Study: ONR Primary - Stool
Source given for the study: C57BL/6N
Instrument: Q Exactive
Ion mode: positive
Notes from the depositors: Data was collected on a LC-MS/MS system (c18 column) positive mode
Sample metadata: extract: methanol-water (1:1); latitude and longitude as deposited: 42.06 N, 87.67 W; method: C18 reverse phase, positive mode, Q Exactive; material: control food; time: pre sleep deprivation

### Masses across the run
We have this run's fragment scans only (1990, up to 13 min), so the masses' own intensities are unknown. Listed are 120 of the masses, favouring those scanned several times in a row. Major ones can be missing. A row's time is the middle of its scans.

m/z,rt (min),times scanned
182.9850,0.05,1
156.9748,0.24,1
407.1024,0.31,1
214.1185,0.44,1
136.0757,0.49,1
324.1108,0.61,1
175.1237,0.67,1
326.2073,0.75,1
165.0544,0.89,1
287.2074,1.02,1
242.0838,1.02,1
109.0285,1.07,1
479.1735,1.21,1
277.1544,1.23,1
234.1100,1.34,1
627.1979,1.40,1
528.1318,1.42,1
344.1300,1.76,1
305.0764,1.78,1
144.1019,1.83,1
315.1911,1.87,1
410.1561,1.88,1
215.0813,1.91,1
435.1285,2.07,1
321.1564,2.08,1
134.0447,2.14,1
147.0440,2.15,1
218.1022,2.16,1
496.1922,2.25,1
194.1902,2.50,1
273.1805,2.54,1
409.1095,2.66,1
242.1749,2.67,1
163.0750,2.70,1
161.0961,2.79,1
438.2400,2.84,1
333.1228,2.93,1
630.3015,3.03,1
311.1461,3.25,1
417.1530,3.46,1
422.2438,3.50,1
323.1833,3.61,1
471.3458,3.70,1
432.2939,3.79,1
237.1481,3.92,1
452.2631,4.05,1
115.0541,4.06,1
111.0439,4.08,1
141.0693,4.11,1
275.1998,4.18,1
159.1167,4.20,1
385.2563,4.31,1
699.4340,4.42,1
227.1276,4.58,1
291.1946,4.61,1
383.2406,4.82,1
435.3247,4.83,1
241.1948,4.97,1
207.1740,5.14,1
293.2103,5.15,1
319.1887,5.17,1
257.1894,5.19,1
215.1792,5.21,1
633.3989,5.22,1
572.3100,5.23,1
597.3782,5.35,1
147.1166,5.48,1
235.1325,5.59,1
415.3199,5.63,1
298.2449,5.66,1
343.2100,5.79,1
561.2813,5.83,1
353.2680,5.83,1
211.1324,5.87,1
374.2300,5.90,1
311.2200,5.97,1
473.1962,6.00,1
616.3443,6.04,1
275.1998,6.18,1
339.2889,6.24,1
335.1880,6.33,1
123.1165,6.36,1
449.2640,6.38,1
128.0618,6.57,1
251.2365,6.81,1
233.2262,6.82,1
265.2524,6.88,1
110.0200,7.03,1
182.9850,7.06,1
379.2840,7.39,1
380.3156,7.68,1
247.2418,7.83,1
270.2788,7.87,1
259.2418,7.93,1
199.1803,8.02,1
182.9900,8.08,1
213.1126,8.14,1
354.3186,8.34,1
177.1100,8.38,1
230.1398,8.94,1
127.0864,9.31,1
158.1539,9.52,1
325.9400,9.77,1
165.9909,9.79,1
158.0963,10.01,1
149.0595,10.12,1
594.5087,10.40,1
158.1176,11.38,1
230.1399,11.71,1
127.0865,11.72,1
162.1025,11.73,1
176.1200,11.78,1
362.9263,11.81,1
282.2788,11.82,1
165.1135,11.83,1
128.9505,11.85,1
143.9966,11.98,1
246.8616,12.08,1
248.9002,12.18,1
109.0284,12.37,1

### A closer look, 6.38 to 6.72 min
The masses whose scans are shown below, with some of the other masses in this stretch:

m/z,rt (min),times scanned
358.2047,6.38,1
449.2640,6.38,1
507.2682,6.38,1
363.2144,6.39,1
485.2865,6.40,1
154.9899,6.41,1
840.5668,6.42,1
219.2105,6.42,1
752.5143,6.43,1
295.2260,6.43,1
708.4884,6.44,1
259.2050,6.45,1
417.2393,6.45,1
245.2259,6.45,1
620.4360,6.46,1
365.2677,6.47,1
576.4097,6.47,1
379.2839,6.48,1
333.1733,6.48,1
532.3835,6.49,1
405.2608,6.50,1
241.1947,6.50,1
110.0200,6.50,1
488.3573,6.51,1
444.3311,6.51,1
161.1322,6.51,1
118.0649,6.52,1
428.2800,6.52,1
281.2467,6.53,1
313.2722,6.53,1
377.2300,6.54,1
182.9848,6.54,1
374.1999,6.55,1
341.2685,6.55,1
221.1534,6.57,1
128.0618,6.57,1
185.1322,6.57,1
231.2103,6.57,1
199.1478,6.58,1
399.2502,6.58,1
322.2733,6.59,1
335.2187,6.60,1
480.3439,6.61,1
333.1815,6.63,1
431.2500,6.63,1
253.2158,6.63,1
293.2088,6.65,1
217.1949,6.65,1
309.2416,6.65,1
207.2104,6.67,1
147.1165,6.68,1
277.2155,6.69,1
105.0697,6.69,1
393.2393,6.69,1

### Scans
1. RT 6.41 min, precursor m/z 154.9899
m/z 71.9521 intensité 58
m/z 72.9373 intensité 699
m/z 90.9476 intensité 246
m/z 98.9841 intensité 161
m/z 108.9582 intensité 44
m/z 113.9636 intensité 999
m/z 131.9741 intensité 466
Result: Reads as inorganic or metal-containing ion.

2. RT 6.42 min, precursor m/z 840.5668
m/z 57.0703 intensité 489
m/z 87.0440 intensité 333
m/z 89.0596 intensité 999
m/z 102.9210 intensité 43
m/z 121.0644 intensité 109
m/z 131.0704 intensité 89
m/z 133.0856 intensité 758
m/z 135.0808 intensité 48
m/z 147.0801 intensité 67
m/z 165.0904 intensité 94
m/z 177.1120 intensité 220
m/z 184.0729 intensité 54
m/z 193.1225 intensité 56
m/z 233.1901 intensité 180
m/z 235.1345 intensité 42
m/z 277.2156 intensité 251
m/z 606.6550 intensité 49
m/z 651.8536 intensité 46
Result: [M+NH4]+ of C42H78O15, probably Triton X-100.14, CC(C)(C)CC(C)(C)c1ccc(OCCOCCOCCOCCOCCOCCOCCOCCOCCOCCOCCOCCOCCOCCO)cc1. Likely class: Benzene and substituted derivatives.
Peaks:
- 277.2156: C18H29O2+ from *CCOCCOc1ccc(C(C)(C)CC(C)(C)C)cc1
- 233.1901: C16H25O+ from *CCOc1ccc(C(C)(C)CC(C)(C)C)cc1
- 193.1225: C12H17O2+
- 177.1120: C8H17O4+ from *CCOCCOCCOCCO
- 165.0904: C10H13O2+
- 147.0801: C10H11O+
- 135.0808: C9H11O+
- 133.0856: C6H13O3+ from *CCOCCOCCO
- 131.0704: C6H11O3+
- 121.0644: C8H9O+
- 89.0596: C4H9O2+ from *CCOCCO
- 87.0440: C4H7O2+
- 57.0703: C4H9+ from *C(C)(C)C
Candidates for C42H78O15 [M+NH4]+, with the chance of each:
- Triton X-100.14, CC(C)(C)CC(C)(C)c1ccc(OCCOCCOCCOCCOCCOCCOCCOCCOCCOCCOCCOCCOCCOCCO)cc1 0.76
- CCCCCCCCc1ccc(OCCOCCOCCOCCOCCOCCOCCOCCOCCOCCOCCOCCOCCOCCO)cc1 0.03
- none of these 0.21

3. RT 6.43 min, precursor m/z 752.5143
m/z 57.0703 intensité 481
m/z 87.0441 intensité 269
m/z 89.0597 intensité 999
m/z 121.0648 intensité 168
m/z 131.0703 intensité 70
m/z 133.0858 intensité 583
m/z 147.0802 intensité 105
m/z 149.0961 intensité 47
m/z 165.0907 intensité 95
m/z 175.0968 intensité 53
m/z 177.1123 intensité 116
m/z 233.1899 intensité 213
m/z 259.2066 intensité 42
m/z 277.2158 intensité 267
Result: [M+NH4]+ of C38H70O13, probably CC(C)(C)CC(C)(C)c1ccc(OCCOCCOCCOCCOCCOCCOCCOCCOCCOCCOCCOCCO)cc1. Likely class: Benzene and substituted derivatives.
Peaks:
- 277.2158: C18H29O2+ from *CCOCCOc1ccc(C(C)(C)CC(C)(C)C)cc1
- 259.2066: C18H27O+
- 233.1899: C16H25O+ from *CCOc1ccc(C(C)(C)CC(C)(C)C)cc1
- 177.1123: C8H17O4+ from *CCOCCOCCOCCO
- 175.0968: C8H15O4+
- 165.0907: C10H13O2+
- 149.0961: C10H13O+
- 147.0802: C10H11O+
- 133.0858: C6H13O3+ from *CCOCCOCCO
- 131.0703: C6H11O3+
- 121.0648: C8H9O+
- 89.0597: C4H9O2+ from *CCOCCO
- 87.0441: C4H7O2+
- 57.0703: C4H9+ from *C(C)(C)C
Candidates for C38H70O13 [M+NH4]+, with the chance of each:
- CC(C)(C)CC(C)(C)c1ccc(OCCOCCOCCOCCOCCOCCOCCOCCOCCOCCOCCOCCO)cc1 0.75
- CCCCCCCCc1ccc(OCCOCCOCCOCCOCCOCCOCCOCCOCCOCCOCCOCCO)cc1 0.04
- none of these 0.21

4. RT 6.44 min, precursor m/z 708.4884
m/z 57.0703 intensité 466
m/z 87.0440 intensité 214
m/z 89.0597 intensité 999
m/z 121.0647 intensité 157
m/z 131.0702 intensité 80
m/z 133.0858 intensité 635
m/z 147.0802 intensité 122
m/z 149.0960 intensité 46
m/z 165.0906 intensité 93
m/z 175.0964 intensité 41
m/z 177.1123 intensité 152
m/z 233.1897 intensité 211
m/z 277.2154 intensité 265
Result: [M+NH4]+ of C36H66O12, probably Octoxynol-11, CC(C)(C)CC(C)(C)c1ccc(OCCOCCOCCOCCOCCOCCOCCOCCOCCOCCOCCO)cc1. Likely class: Benzene and substituted derivatives.
Peaks:
- 277.2154: C18H29O2+ from *CCOCCOc1ccc(C(C)(C)CC(C)(C)C)cc1
- 233.1897: C16H25O+ from *CCOc1ccc(C(C)(C)CC(C)(C)C)cc1
- 177.1123: C8H17O4+ from *CCOCCOCCOCCO
- 175.0964: C8H15O4+
- 165.0906: C10H13O2+
- 149.0960: C10H13O+
- 147.0802: C10H11O+
- 133.0858: C6H13O3+ from *CCOCCOCCO
- 131.0702: C6H11O3+
- 121.0647: C8H9O+
- 89.0597: C4H9O2+ from *CCOCCO
- 87.0440: C4H7O2+
- 57.0703: C4H9+ from *C(C)(C)C
Candidates for C36H66O12 [M+NH4]+, with the chance of each:
- Octoxynol-11, CC(C)(C)CC(C)(C)c1ccc(OCCOCCOCCOCCOCCOCCOCCOCCOCCOCCOCCO)cc1 0.76
- CCCCCCCCc1ccc(OCCOCCOCCOCCOCCOCCOCCOCCOCCOCCOCCO)cc1 0.03
- none of these 0.21

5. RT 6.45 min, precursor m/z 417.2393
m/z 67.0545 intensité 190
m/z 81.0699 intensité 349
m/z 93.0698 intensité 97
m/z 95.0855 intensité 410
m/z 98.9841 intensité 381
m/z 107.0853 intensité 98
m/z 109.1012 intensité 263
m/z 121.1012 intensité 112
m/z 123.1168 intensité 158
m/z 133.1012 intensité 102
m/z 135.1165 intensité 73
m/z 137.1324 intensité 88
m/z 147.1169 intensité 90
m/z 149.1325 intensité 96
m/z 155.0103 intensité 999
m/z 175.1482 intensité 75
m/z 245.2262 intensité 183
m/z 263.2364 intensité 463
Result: Ion formula probably C23H38KO4+. Another ion of the same compound would help confirm this.
Peaks:
- 263.2364: C18H31O+
- 245.2262: C18H29+
- 175.1482: C13H19+
- 155.0103: C5H8KO3+
- 149.1325: C11H17+
- 147.1169: C11H15+
- 137.1324: C10H17+
- 135.1165: C10H15+
- 133.1012: C10H13+
- 123.1168: C9H15+
- 121.1012: C9H13+
- 109.1012: C8H13+
- 107.0853: C8H11+
- 98.9841: C2H4KO2+
- 95.0855: C7H11+
- 93.0698: C7H9+
- 81.0699: C6H9+
- 67.0545: C5H7+

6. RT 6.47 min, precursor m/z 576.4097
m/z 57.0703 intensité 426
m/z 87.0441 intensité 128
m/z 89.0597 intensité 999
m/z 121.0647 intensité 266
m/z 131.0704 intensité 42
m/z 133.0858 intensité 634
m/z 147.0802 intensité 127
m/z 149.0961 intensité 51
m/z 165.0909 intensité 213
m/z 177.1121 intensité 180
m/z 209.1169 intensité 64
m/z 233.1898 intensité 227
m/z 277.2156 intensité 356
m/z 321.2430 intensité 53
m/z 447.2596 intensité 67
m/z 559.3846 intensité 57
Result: Tentatively Anapoe-X-114, CC(C)(C)CC(C)(C)c1ccc(OCCOCCOCCOCCOCCOCCOCCOCCO)cc1 (C30H54O9, [M+NH4]+).
Peaks:
- 559.3846: C30H55O9+ loss of NH3
- 447.2596: C22H39O9+
- 277.2156: C18H29O2+
- 233.1898: C16H25O+
- 209.1169: C12H17O3+
- 177.1121: C8H17O4+
- 165.0909: C10H13O2+
- 149.0961: C10H13O+
- 147.0802: C10H11O+
- 133.0858: C6H13O3+
- 131.0704: C6H11O3+
- 121.0647: C8H9O+
- 89.0597: C4H9O2+
- 87.0441: C4H7O2+
- 57.0703: C4H9+
Candidates for C30H54O9 [M+NH4]+, with the chance of each:
- Anapoe-X-114, CC(C)(C)CC(C)(C)c1ccc(OCCOCCOCCOCCOCCOCCOCCOCCO)cc1 0.54
- CCCCCCCCc1ccc(OCCOCCOCCOCCOCCOCCOCCOCCO)cc1 0.11
- none of these 0.35

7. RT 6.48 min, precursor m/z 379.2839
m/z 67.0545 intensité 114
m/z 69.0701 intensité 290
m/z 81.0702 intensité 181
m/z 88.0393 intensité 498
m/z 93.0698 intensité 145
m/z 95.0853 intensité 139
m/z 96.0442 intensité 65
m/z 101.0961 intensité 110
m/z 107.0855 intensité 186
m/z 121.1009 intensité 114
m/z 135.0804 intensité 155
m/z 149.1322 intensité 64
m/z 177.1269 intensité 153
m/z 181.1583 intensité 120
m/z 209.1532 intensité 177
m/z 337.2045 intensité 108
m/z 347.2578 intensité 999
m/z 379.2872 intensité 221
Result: C23H39O4+; most likely C23H38O4 as [M+H]+. No structure assigned.
Peaks:
- 379.2872: C23H39O4+ precursor
- 347.2578: C22H35O3+ loss of CH4O
- 209.1532: C13H21O2+
- 181.1583: C12H21O+
- 177.1269: C12H17O+
- 149.1322: C11H17+
- 135.0804: C9H11O+
- 121.1009: C9H13+
- 107.0855: C8H11+
- 101.0961: C6H13O+
- 95.0853: C7H11+
- 93.0698: C7H9+
- 81.0702: C6H9+
- 69.0701: C5H9+
- 67.0545: C5H7+

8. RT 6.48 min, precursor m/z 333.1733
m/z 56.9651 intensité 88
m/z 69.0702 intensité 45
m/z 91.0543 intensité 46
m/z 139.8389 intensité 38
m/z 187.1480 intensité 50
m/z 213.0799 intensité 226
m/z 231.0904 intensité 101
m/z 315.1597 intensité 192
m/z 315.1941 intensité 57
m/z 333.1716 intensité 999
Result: Small ions: 91.0543 C7H7+, 69.0702 C5H9+. No formula scored well. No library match.

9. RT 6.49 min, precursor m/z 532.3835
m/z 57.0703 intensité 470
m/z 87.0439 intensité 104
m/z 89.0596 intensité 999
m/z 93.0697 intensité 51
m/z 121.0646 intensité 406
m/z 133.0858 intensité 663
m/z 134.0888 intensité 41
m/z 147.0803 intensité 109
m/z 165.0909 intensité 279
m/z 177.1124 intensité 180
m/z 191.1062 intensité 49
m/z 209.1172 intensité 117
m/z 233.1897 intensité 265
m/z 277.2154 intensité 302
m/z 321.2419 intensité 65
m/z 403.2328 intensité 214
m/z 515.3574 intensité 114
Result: [M+NH4]+ of C28H50O8, probably CC(C)(C)CC(C)(C)c1ccc(OCCOCCOCCOCCOCCOCCOCCO)cc1. Likely class: Benzene and substituted derivatives.
Peaks:
- 515.3574: C28H51O8+ loss of NH3
- 403.2328: C20H35O8+ from *c1ccc(OCCOCCOCCOCCOCCOCCOCCO)cc1
- 277.2154: C18H29O2+ from *CCOCCOc1ccc(C(C)(C)CC(C)(C)C)cc1
- 233.1897: C16H25O+ from *CCOc1ccc(C(C)(C)CC(C)(C)C)cc1
- 209.1172: C12H17O3+
- 191.1062: C12H15O2+
- 165.0909: C10H13O2+
- 147.0803: C10H11O+
- 121.0646: C8H9O+
- 93.0697: C7H9+
- 87.0439: C4H7O2+
- 57.0703: C4H9+ from *C(C)(C)C
Candidates for C28H50O8 [M+NH4]+, with the chance of each:
- CC(C)(C)CC(C)(C)c1ccc(OCCOCCOCCOCCOCCOCCOCCO)cc1 0.77
- none of these 0.23

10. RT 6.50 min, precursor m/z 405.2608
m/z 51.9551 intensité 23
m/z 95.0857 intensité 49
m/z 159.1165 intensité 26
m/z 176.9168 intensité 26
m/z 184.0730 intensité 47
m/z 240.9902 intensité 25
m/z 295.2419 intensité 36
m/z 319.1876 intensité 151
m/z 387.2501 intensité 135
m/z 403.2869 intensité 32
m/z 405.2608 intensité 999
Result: Neutral losses: H2O to 387.2501. Small ions: 159.1165 C12H15+, 95.0857 C7H11+. Candidate ion formulas, none certain: C22H38NaO5+, score 0.16. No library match.

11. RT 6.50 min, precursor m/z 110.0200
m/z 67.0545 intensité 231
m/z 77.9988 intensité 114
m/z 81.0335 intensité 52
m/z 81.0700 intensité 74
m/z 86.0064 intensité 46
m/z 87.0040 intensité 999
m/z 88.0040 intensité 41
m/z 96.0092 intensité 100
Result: No formula scored well. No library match.

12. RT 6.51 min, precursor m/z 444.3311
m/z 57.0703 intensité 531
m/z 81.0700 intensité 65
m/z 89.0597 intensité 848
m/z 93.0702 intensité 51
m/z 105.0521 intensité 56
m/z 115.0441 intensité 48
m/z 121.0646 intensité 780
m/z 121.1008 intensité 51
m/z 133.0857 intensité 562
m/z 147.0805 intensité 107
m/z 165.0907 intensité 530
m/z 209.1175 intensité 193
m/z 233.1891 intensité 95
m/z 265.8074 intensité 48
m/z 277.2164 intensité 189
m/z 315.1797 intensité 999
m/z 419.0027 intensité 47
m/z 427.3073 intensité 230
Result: [M+NH4]+ of C24H42O6, probably CC(C)(C)CC(C)(C)c1ccc(OCCOCCOCCOCCOCCO)cc1. Likely class: Benzene and substituted derivatives.
Peaks:
- 315.1797: C16H27O6+ from *c1ccc(OCCOCCOCCOCCOCCO)cc1
- 233.1891: C16H25O+ from *CCOc1ccc(C(C)(C)CC(C)(C)C)cc1
- 209.1175: C12H17O3+
- 165.0907: C10H13O2+
- 147.0805: C10H11O+
- 121.1008: C9H13+
- 121.0646: C8H9O+
- 93.0702: C7H9+
- 81.0700: C6H9+
- 57.0703: C4H9+ from *C(C)(C)C
Candidates for C24H42O6 [M+NH4]+, with the chance of each:
- CC(C)(C)CC(C)(C)c1ccc(OCCOCCOCCOCCOCCO)cc1 0.76
- none of these 0.24

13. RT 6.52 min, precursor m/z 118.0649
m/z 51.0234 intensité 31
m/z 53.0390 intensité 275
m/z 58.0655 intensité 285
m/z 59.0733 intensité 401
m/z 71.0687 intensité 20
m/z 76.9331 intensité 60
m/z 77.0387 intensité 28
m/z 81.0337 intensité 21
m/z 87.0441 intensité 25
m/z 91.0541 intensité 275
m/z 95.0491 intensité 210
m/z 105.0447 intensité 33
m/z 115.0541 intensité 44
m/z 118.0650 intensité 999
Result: The ion is C8H8N+.

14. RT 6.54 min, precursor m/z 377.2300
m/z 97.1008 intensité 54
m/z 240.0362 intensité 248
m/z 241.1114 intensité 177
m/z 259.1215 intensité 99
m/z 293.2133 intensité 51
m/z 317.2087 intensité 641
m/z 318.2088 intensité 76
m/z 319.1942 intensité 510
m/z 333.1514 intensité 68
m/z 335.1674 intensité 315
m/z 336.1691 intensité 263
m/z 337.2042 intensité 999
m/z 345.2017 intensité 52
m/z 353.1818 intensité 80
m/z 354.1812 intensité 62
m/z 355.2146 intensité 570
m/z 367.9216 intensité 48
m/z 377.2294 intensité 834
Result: Neutral losses: C2H4O2 to 317.2087. Small ions: 97.1008 C7H13+. No formula scored well. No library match.

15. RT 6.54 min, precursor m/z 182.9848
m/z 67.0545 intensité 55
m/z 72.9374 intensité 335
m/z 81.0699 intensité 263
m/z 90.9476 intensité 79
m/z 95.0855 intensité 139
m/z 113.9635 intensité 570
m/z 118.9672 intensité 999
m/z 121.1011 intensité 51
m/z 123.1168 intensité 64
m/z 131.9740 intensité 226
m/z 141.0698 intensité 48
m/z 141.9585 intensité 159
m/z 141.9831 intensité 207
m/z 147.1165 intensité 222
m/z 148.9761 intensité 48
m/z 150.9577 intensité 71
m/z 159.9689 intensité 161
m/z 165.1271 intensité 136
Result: Reads as inorganic or metal-containing ion.

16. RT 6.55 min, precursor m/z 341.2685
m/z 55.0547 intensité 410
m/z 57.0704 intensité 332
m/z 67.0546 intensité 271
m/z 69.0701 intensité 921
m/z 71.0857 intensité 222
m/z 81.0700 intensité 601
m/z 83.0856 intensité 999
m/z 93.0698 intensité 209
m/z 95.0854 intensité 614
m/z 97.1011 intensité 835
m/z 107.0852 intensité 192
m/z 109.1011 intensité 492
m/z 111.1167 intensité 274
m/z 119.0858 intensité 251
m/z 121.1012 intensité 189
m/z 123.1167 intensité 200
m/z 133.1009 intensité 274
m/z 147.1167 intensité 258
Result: The ion is C20H37O4+. Likely class: Fatty Acyls.
Peaks:
- 147.1167: C11H15+
- 133.1009: C10H13+
- 123.1167: C9H15+
- 121.1012: C9H13+
- 119.0858: C9H11+
- 111.1167: C8H15+
- 109.1011: C8H13+
- 107.0852: C8H11+
- 97.1011: C7H13+
- 95.0854: C7H11+
- 93.0698: C7H9+
- 83.0856: C6H11+
- 81.0700: C6H9+
- 71.0857: C5H11+
- 69.0701: C5H9+
- 67.0546: C5H7+
- 57.0704: C4H9+
- 55.0547: C4H7+

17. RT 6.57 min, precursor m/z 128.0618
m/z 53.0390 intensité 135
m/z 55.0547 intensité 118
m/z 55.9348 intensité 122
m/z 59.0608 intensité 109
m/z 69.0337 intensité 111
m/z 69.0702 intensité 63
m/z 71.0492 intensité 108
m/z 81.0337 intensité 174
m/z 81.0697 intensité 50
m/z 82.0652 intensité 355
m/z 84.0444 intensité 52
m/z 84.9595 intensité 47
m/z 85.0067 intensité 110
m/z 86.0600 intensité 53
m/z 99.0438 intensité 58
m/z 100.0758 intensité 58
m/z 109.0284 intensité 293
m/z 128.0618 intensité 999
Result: Small ions: 53.0390 C4H5+. No formula scored well. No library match.

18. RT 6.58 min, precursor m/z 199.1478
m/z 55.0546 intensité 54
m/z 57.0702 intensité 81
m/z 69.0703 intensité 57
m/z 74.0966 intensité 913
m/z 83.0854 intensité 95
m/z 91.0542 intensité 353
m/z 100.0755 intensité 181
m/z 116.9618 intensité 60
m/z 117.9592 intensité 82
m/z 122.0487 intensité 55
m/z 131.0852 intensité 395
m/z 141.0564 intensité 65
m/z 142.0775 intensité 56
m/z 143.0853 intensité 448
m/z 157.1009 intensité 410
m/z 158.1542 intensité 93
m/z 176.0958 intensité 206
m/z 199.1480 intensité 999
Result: Ion formula probably C15H19+.
Peaks:
- 199.1480: C15H19+ precursor
- 157.1009: C12H13+ loss of C3H6
- 143.0853: C11H11+ loss of C4H8
- 131.0852: C10H11+ loss of C5H8
- 91.0542: C7H7+
- 83.0854: C6H11+
- 69.0703: C5H9+
- 57.0702: C4H9+
- 55.0546: C4H7+

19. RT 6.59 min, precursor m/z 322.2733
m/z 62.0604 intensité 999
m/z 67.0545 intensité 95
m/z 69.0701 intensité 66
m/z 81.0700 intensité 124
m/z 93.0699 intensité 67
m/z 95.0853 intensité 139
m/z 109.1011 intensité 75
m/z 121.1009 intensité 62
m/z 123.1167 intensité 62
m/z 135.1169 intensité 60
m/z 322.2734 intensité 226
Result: Tentatively the lipid NAE 18:3 (C20H35NO2, [M+H]+).
Peaks:
- 322.2734: C20H36NO2+ precursor
- 135.1169: C10H15+
- 123.1167: C9H15+
- 121.1009: C9H13+
- 109.1011: C8H13+
- 95.0853: C7H11+
- 93.0699: C7H9+
- 81.0700: C6H9+
- 69.0701: C5H9+
- 67.0545: C5H7+
- 62.0604: C2H8NO+

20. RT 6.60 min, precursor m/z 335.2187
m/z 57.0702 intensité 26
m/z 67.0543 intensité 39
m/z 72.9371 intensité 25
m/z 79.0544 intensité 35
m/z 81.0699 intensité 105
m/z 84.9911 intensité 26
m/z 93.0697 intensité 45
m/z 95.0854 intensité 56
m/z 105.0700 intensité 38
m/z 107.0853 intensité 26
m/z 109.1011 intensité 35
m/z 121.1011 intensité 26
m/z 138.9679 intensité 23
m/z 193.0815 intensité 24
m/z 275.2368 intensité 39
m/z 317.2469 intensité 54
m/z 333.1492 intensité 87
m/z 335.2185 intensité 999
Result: C18H32NaO4+; most likely C18H32O4 as [M+Na]+. No structure assigned. This scan alone may not settle the call.
Peaks:
- 335.2185: C18H32NaO4+ precursor
- 121.1011: C9H13+
- 109.1011: C8H13+
- 107.0853: C8H11+
- 105.0700: C8H9+
- 95.0854: C7H11+
- 93.0697: C7H9+
- 84.9911: C3HO3+
- 81.0699: C6H9+
- 79.0544: C6H7+
- 67.0543: C5H7+
- 57.0702: C4H9+

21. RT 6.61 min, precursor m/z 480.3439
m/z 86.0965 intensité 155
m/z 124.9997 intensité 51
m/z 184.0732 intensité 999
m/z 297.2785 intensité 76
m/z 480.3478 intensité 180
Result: C24H51NO6P+; most likely C24H50NO6P as [M+H]+. No structure assigned. Likely class: Glycerophospholipids.
Peaks:
- 480.3478: C24H51NO6P+ precursor
- 297.2785: C19H37O2+
- 184.0732: C5H15NO4P+
- 124.9997: C2H6O4P+
- 86.0965: C5H12N+

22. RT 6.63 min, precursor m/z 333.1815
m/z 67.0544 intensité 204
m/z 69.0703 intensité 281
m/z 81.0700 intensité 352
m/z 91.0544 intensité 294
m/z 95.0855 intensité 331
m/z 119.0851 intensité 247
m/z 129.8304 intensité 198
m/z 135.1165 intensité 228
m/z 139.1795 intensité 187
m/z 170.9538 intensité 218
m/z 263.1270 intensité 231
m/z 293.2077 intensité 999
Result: Ion formula probably C18H30KO3+. Another ion of the same compound would help confirm this.
Peaks:
- 135.1165: C10H15+
- 119.0851: C9H11+
- 95.0855: C7H11+
- 91.0544: C7H7+
- 81.0700: C6H9+
- 69.0703: C5H9+
- 67.0544: C5H7+

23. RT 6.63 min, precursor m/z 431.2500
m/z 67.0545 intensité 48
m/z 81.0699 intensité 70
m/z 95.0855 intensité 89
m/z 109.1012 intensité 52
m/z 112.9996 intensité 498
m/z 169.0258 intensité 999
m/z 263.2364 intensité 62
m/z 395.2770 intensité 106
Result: Small ions: 109.1012 C8H13+, 95.0855 C7H11+, 81.0699 C6H9+. No formula scored well. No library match.

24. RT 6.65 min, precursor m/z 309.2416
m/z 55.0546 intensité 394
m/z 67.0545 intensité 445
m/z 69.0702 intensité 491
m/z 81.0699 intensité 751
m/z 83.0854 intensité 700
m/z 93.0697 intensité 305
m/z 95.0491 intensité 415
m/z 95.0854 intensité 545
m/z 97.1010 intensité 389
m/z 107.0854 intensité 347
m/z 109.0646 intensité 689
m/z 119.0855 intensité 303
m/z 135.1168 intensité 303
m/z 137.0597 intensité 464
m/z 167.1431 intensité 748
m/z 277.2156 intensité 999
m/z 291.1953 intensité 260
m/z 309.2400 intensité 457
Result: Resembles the [M+H-H2O]+ spectrum of MG 16:1 (m/z 311.2581); the precursor differs by -H2. Ion formula C19H33O3+. The formula is firmer than the structure.
Peaks:
- 309.2400: C19H33O3+ precursor
- 135.1168: C10H15+
- 119.0855: C9H11+
- 109.0646: C7H9O+
- 107.0854: C8H11+
- 97.1010: C7H13+
- 95.0854: C7H11+
- 95.0491: C6H7O+
- 93.0697: C7H9+
- 83.0854: C6H11+
- 81.0699: C6H9+
- 69.0702: C5H9+
- 67.0545: C5H7+
- 55.0546: C4H7+

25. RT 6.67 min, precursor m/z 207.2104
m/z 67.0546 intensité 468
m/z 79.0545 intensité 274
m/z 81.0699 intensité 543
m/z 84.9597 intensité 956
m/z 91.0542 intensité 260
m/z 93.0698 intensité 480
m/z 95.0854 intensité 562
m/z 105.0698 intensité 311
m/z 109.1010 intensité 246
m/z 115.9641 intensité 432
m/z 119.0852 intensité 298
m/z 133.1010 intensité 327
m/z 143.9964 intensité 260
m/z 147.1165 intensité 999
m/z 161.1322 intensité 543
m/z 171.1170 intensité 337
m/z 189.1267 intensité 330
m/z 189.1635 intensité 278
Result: The ion is C15H27+. Some main peaks are unassigned, so the spectrum may be mixed.

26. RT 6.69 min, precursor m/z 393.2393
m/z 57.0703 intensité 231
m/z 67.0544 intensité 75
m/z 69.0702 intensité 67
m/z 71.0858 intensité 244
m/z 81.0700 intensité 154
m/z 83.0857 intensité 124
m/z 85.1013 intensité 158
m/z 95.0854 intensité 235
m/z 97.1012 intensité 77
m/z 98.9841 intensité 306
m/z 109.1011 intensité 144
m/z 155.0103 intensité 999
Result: The ion is C19H38O6P+. Likely class: Glycerophospholipids.
Peaks:
- 155.0103: C3H8O5P+
- 109.1011: C8H13+
- 98.9841: H4O4P+
- 97.1012: C7H13+
- 95.0854: C7H11+
- 85.1013: C6H13+
- 83.0857: C6H11+
- 81.0700: C6H9+
- 71.0858: C5H11+
- 69.0702: C5H9+
- 67.0544: C5H7+
- 57.0703: C4H9+

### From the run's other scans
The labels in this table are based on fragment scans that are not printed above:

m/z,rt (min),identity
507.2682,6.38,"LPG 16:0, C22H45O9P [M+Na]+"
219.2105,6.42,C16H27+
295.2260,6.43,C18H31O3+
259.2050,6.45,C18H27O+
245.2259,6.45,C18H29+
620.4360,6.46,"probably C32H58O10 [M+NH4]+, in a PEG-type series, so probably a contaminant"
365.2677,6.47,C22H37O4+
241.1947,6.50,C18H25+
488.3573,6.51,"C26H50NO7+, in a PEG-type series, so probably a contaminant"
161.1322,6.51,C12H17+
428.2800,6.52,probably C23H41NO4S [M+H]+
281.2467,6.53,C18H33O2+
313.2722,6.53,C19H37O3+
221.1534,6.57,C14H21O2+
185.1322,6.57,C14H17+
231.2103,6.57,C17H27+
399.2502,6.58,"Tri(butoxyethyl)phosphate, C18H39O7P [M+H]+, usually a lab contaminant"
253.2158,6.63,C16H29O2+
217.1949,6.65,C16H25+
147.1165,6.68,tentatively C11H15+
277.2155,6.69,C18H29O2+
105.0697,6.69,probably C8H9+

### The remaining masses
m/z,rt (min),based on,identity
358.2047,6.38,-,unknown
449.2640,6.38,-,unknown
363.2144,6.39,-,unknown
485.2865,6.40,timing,probably [M+H]+ of the molecule that gives 507.2682 (LPG 16:0)
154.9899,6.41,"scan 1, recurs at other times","probably an inorganic or metal-containing ion (perhaps background, or a peak's tail)"
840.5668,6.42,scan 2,"likely Triton X-100.14, C42H78O15 [M+NH4]+, usually a lab contaminant"
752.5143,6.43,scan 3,"likely CC(C)(C)CC(C)(C)c1ccc(OCCOCCOCCOCCOCCOCCOCCOCCOCCOCCOCCOCCO)cc1, C38H70O13 [M+NH4]+, usually a lab contaminant"
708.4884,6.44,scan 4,"likely Octoxynol-11, C36H66O12 [M+NH4]+, usually a lab contaminant"
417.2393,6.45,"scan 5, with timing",probably [M+K]+ of the molecule that gives 379.2839 (C23H38O4)
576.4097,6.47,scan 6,"tentatively Anapoe-X-114, C30H54O9 [M+NH4]+, usually a lab contaminant"
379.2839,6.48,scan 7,probably C23H38O4 [M+H]+
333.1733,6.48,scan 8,unknown
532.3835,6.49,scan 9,"likely CC(C)(C)CC(C)(C)c1ccc(OCCOCCOCCOCCOCCOCCOCCO)cc1, C28H50O8 [M+NH4]+, usually a lab contaminant"
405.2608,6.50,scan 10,unknown
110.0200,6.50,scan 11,unknown
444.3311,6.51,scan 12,"likely CC(C)(C)CC(C)(C)c1ccc(OCCOCCOCCOCCOCCO)cc1, C24H42O6 [M+NH4]+, usually a lab contaminant"
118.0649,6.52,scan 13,probably C8H8N+
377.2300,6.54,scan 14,unknown
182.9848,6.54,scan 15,probably an inorganic or metal-containing ion
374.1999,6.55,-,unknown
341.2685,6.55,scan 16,C20H37O4+
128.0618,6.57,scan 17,unknown
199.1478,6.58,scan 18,tentatively C15H19+
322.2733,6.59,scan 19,"tentatively NAE 18:3, C20H35NO2 [M+H]+"
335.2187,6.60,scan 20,probably C18H32O4 [M+Na]+
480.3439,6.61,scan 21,probably C24H50NO6P [M+H]+
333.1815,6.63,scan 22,tentatively C18H30KO3+
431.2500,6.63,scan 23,unknown
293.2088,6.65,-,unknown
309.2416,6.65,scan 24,C19H33O3+
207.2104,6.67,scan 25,probably C15H27+ (the spectrum may be mixed)
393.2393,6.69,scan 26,C19H38O6P+

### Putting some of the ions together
- At 6.38 min, 2 masses probably come from one molecule, LPG 16:0 (C22H45O9P): 507.2682 [M+Na]+ and 485.2865 [M+H]+.
- At 6.48 min, 2 masses probably come from one molecule, C23H38O4: 379.2839 [M+H]+ and 417.2393 [M+K]+.